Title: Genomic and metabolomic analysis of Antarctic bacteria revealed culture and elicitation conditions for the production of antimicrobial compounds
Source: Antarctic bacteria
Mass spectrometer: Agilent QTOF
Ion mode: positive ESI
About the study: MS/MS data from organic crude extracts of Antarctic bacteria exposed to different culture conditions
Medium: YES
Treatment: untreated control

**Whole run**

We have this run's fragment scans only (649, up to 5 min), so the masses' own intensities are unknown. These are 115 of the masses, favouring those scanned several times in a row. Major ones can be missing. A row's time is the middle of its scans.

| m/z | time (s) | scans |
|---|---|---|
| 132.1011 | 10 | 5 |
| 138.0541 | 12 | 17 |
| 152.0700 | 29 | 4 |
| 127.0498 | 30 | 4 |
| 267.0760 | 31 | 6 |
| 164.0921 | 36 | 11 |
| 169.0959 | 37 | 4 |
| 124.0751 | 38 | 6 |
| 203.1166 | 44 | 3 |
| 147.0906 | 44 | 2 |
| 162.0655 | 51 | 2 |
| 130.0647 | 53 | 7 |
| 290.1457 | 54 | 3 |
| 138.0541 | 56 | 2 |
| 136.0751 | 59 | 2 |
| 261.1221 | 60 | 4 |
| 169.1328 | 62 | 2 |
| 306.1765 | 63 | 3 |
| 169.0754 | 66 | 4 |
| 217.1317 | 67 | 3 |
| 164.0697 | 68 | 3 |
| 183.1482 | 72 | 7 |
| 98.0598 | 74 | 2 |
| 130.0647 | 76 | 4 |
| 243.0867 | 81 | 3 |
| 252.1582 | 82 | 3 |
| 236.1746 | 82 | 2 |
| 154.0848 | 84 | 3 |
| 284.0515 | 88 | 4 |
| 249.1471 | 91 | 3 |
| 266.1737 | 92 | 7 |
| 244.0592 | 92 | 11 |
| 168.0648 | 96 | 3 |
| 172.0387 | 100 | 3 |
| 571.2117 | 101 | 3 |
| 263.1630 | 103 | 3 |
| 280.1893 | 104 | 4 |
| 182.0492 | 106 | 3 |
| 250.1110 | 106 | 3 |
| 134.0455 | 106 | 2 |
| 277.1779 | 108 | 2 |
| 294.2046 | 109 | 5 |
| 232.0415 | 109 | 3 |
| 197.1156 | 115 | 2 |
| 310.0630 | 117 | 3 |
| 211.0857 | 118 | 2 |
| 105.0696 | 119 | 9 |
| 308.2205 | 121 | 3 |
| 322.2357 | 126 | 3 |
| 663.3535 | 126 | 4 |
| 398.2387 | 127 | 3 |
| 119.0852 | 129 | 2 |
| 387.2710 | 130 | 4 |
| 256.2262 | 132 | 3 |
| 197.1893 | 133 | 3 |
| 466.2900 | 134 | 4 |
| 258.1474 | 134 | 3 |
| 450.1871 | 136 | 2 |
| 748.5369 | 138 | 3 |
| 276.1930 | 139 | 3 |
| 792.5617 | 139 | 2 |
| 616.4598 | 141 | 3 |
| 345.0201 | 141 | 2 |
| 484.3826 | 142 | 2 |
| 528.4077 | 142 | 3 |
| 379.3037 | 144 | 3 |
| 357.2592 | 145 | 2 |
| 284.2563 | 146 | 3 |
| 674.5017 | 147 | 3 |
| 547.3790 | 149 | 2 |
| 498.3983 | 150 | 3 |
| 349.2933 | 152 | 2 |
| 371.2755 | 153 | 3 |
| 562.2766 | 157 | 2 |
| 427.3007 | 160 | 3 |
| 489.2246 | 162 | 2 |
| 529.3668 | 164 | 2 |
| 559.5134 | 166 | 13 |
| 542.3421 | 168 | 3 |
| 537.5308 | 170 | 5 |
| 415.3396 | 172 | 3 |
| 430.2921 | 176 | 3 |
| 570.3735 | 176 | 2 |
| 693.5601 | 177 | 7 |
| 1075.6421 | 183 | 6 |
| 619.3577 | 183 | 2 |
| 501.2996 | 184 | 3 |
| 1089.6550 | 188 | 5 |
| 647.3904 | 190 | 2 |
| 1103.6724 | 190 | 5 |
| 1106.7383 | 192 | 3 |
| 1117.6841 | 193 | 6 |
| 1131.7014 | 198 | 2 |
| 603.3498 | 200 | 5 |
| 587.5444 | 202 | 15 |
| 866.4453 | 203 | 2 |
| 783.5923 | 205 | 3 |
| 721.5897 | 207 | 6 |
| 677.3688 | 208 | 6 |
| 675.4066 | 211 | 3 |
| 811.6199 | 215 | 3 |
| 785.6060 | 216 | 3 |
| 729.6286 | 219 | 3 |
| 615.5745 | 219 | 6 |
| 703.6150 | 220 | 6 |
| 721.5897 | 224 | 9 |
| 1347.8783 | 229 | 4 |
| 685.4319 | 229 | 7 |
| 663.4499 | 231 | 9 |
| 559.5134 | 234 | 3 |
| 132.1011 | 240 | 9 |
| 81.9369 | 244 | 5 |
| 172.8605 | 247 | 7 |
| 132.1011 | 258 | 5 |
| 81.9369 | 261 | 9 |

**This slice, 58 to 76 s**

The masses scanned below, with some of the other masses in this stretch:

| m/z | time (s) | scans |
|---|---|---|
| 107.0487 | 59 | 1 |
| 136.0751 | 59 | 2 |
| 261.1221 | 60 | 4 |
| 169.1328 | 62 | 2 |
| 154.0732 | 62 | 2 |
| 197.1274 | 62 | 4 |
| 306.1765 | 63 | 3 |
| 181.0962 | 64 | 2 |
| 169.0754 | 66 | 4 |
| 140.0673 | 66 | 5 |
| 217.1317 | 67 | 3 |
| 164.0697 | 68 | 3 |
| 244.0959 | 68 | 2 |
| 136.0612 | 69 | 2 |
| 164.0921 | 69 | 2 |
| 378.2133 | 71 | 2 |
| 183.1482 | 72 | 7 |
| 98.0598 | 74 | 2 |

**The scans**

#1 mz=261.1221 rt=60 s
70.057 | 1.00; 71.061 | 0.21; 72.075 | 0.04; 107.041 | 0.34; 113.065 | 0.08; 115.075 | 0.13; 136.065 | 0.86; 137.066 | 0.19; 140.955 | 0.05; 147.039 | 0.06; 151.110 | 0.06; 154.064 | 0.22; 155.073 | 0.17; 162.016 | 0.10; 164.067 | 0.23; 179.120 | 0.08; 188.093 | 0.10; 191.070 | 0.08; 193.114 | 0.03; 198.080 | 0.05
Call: Ion formula C14H17N2O3+; adduct and structure open. This scan alone may not settle the call. Much of the strong signal is not assigned to this ion.

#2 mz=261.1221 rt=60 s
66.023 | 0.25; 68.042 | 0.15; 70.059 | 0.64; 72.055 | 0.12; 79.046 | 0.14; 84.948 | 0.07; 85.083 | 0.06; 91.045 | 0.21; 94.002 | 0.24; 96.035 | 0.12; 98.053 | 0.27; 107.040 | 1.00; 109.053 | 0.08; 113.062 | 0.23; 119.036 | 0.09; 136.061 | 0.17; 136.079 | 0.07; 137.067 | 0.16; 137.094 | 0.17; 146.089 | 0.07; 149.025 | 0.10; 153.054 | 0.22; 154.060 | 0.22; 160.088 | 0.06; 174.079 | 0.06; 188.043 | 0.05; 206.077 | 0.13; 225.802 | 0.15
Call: Ion formula C14H17N2O3+; adduct and structure open. This scan alone may not settle the call. Much of the strong signal is not assigned to this ion.

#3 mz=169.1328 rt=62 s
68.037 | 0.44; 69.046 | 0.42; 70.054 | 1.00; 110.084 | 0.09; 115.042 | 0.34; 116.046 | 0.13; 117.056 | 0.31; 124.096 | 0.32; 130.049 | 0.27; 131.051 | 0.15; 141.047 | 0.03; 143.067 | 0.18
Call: Ion C9H17N2O+, likely [M+H]+ of C9H16N2O; structure open. This scan alone may not settle the call.
Fragment ions:
- 69.046: C3H5N2+ (C6H12O lost)

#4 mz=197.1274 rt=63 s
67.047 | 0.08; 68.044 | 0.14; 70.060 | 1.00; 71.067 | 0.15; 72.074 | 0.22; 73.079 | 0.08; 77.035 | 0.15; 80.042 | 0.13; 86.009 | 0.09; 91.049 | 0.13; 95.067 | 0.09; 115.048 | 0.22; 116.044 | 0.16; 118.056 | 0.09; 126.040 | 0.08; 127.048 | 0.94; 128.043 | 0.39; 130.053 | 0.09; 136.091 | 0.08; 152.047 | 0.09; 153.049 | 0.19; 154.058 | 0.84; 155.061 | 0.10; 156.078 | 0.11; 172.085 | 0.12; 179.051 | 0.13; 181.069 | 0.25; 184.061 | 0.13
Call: Tentative composition C10H17N2O2+. This scan alone may not settle the call. Much of the strong signal is not assigned to this ion.

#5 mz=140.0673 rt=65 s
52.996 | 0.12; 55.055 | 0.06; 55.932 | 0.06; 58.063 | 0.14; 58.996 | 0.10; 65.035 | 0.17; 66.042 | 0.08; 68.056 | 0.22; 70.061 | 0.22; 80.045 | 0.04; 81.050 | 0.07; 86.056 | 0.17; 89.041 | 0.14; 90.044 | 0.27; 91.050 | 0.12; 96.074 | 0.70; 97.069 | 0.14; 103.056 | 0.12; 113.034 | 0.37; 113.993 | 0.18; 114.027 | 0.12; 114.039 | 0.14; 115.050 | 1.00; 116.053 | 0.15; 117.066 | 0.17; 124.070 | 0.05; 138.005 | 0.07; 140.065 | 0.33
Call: Tentative composition C5H11NNaO2+. This scan alone may not settle the call. Much of the strong signal is not assigned to this ion.

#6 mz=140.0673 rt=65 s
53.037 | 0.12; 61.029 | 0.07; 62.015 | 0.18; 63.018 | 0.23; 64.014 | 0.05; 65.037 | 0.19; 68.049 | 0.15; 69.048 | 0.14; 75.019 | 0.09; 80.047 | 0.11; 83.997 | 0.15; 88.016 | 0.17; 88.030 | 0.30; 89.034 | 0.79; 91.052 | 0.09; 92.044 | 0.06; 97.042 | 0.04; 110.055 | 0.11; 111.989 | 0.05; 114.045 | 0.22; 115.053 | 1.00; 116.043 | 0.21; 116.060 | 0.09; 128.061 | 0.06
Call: Tentative composition C5H11NNaO2+. This scan alone may not settle the call. Much of the strong signal is not assigned to this ion.

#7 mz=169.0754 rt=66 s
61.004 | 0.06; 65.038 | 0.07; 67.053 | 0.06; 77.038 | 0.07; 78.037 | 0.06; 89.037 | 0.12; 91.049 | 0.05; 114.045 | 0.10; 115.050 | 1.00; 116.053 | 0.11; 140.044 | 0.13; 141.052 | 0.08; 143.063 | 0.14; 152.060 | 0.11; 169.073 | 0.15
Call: Ion formula C11H9N2+; adduct and structure open. This scan alone may not settle the call. Much of the strong signal is not assigned to this ion.

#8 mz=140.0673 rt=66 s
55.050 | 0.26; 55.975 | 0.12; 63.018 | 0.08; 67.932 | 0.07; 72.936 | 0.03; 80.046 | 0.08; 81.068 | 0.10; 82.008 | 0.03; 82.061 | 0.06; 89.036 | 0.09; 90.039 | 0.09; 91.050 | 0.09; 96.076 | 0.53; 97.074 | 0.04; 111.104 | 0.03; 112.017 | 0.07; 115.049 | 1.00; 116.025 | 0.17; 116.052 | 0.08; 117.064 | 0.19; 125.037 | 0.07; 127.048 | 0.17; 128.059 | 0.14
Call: Tentative composition C5H11NNaO2+. This scan alone may not settle the call. Much of the strong signal is not assigned to this ion.

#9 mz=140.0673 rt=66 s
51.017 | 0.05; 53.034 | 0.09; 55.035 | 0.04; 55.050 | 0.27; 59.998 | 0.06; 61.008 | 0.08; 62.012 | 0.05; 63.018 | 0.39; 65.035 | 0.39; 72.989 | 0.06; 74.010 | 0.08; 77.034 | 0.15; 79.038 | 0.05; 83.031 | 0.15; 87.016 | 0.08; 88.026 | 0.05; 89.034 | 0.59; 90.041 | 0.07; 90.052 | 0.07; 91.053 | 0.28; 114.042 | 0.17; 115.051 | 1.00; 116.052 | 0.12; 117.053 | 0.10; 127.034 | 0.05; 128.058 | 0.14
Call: Tentative composition C5H11NNaO2+. This scan alone may not settle the call. Much of the strong signal is not assigned to this ion.

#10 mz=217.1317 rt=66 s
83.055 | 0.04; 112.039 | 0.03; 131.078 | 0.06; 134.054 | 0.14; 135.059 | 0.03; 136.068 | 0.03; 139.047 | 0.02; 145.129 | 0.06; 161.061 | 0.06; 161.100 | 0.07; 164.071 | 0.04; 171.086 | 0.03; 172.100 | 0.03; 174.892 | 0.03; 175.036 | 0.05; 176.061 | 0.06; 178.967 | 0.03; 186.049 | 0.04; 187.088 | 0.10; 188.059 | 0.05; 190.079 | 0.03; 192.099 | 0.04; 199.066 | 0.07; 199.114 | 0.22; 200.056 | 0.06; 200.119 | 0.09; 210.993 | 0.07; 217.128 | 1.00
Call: Tentative composition C11H18N2NaO+. This ion alone may not settle the call.

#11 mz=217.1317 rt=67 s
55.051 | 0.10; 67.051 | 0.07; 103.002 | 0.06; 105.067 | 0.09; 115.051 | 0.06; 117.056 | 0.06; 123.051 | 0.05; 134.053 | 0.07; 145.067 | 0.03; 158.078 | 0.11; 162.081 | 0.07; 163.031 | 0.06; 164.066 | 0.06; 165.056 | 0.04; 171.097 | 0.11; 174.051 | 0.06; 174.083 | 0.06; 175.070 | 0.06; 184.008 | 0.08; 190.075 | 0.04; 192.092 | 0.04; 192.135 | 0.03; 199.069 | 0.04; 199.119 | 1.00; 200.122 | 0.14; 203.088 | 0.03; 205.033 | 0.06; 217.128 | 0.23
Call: Tentative composition C11H18N2NaO+. This ion alone may not settle the call.
Fragment ions:
- 199.119: C11H16N2Na+ (H2O lost)
- 217.128: C11H18N2NaO+ (precursor)

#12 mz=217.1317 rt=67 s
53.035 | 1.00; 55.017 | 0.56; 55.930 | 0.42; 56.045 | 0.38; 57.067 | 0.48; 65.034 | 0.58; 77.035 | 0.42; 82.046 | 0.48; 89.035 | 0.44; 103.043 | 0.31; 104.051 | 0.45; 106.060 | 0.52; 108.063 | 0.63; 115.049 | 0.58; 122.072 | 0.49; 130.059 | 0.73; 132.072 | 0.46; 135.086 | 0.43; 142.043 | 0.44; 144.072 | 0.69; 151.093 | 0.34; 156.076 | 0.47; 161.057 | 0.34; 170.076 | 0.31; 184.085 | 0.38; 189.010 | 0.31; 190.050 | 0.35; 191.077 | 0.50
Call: Tentative composition C11H18N2NaO+. This ion alone may not settle the call. Much of the strong signal is not assigned to this ion.

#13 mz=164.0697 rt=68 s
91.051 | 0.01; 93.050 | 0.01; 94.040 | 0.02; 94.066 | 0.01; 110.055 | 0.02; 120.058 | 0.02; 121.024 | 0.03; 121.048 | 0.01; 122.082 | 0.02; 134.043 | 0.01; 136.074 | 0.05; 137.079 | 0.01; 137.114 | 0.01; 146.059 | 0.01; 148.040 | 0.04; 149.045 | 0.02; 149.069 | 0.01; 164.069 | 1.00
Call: Tentative composition C9H10NO2+.

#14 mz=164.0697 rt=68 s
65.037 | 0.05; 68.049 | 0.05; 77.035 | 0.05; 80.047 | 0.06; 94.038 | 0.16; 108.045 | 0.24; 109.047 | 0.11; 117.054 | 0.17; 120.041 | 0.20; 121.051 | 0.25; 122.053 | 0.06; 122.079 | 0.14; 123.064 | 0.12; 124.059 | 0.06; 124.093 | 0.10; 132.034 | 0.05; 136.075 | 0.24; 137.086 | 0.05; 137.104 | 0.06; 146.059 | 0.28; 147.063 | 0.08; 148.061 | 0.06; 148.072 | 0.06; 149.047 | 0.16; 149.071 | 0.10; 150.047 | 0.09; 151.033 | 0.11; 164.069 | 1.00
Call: Ion C9H10NO2+, likely [M+H]+ of C9H9NO2; structure open.

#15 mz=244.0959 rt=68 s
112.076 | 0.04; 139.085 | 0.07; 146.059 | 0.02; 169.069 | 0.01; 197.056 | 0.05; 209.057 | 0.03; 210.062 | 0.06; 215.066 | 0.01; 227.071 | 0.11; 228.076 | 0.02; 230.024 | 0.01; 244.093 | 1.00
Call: Tentative composition C14H14NO3+.

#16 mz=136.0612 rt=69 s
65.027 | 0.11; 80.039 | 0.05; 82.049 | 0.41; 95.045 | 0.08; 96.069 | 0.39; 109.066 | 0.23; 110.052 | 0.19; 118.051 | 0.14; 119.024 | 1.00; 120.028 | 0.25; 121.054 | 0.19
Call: Tentative composition C5H6N5+. This scan alone may not settle the call.

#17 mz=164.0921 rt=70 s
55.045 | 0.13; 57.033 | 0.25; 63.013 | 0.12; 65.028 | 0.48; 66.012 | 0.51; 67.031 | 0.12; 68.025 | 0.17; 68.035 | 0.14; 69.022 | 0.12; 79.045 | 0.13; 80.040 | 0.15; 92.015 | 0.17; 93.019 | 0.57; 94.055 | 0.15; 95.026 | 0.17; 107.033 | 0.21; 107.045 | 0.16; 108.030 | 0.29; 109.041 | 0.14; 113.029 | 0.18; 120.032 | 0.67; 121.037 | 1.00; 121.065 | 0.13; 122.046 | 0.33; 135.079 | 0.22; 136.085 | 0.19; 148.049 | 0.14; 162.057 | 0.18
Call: Ion formula C7H10N5+; adduct and structure open. This scan alone may not settle the call. Much of the strong signal is not assigned to this ion.

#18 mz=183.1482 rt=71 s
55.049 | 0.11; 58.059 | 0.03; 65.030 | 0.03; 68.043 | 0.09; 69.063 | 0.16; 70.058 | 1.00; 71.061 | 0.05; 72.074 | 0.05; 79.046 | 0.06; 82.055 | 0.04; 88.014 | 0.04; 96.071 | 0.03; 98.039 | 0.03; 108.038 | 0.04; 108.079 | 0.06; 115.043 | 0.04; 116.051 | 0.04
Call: Ion formula C10H19N2O+; adduct and structure open. This scan alone may not settle the call. Much of the strong signal is not assigned to this ion.

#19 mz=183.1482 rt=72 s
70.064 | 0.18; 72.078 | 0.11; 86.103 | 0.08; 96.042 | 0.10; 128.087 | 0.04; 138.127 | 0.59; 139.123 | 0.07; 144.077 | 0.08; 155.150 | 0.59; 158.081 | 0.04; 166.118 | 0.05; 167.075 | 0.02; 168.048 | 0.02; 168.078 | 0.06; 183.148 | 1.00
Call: Ion formula C10H19N2O+; adduct and structure open. This scan alone may not settle the call.

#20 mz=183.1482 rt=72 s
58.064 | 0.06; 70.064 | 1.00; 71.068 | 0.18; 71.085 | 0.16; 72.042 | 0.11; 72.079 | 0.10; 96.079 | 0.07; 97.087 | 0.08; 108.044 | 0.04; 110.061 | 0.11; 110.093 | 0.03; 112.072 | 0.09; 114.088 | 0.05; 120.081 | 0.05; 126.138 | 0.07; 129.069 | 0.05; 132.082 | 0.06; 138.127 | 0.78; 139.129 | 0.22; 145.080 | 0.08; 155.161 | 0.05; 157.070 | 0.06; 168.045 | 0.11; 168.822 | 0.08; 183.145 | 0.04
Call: Ion C10H19N2O+, likely [M+H]+ of C10H18N2O; structure open.
Fragment ions:
- 58.064: C3H8N+ (C7H11NO lost)
- 70.064: C4H8N+ (C6H11NO lost)
- 71.085: C5H11+ (C5H8N2O lost)
- 72.079: C4H10N+ (C6H9NO lost)
- 96.079: C6H10N+ (C4H9NO lost)
- 110.061: C6H8NO+ (C4H11N lost)
- 120.081: C8H10N+
- 138.127: C9H16N+ (CH3NO lost)

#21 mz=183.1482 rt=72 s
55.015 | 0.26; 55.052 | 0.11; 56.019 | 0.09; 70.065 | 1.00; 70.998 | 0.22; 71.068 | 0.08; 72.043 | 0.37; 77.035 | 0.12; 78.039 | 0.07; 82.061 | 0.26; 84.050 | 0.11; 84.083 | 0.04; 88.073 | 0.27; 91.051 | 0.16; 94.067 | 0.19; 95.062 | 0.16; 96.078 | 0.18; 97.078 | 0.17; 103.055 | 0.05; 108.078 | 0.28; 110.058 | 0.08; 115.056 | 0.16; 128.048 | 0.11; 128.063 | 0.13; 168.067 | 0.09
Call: Ion C10H19N2O+, likely [M+H]+ of C10H18N2O; structure open. Much of the strong signal is not assigned to this ion.

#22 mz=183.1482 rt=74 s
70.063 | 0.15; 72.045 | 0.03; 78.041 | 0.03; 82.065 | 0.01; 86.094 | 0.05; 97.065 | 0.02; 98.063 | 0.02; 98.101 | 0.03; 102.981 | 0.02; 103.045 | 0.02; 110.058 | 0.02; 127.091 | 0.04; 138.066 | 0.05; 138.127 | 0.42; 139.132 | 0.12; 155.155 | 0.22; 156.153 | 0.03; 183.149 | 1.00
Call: Ion C10H19N2O+, likely [M+H]+ of C10H18N2O; structure open. This scan alone may not settle the call.
Fragment ions:
- 70.063: C4H8N+ (C6H11NO lost)
- 72.045: C3H6NO+ (C7H13N lost)
- 97.065: C6H9O+ (C4H10N2 lost)
- 138.127: C9H16N+ (CH3NO lost)
- 155.155: C9H19N2+ (CO lost)
- 183.149: C10H19N2O+ (precursor)

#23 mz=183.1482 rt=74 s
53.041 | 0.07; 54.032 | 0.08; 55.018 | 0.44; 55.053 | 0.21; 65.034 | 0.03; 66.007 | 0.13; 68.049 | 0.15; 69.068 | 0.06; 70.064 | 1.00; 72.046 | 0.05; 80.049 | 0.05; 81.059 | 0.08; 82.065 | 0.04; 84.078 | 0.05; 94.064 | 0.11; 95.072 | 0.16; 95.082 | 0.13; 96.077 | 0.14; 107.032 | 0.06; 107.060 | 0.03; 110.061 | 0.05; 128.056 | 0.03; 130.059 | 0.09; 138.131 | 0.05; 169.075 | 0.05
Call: Ion C10H19N2O+, likely [M+H]+ of C10H18N2O; structure open. This scan alone may not settle the call.
Fragment ions:
- 54.032: C3H4N+ (C7H15NO lost)
- 55.018: C3H3O+ (C7H16N2 lost)
- 55.053: C4H7+ (C6H12N2O lost)
- 68.049: C4H6N+ (C6H13NO lost)
- 70.064: C4H8N+ (C6H11NO lost)
- 80.049: C5H6N+ (C5H13NO lost)
- 82.065: C5H8N+ (C5H11NO lost)
- 94.064: C6H8N+ (C4H11NO lost)
- 110.061: C6H8NO+ (C4H11N lost)

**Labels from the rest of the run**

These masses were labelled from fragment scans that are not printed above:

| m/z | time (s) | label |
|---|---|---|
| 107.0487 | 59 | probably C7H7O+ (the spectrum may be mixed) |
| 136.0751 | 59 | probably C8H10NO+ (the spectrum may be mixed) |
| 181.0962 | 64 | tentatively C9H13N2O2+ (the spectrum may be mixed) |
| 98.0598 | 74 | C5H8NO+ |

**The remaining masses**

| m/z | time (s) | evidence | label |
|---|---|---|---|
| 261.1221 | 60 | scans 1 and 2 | probably C14H17N2O3+ (the spectrum may be mixed) |
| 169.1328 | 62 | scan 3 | probably C9H16N2O [M+H]+ |
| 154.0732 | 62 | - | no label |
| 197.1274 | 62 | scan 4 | tentatively C10H17N2O2+ (the spectrum may be mixed) |
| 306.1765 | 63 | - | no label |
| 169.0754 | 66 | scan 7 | probably C11H9N2+ (the spectrum may be mixed) |
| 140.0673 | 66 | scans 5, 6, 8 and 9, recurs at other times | tentatively C5H11NNaO2+ (the spectrum may be mixed) (perhaps background, or a peak's tail) |
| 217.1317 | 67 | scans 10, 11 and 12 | tentatively C11H18N2NaO+ |
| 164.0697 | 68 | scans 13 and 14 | probably C9H9NO2 [M+H]+ |
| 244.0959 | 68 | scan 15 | tentatively C14H14NO3+ |
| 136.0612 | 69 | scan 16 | tentatively C5H6N5+ |
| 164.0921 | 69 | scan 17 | probably C7H10N5+ (the spectrum may be mixed) |
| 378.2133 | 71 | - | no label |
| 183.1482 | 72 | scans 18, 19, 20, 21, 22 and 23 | probably C10H18N2O [M+H]+ |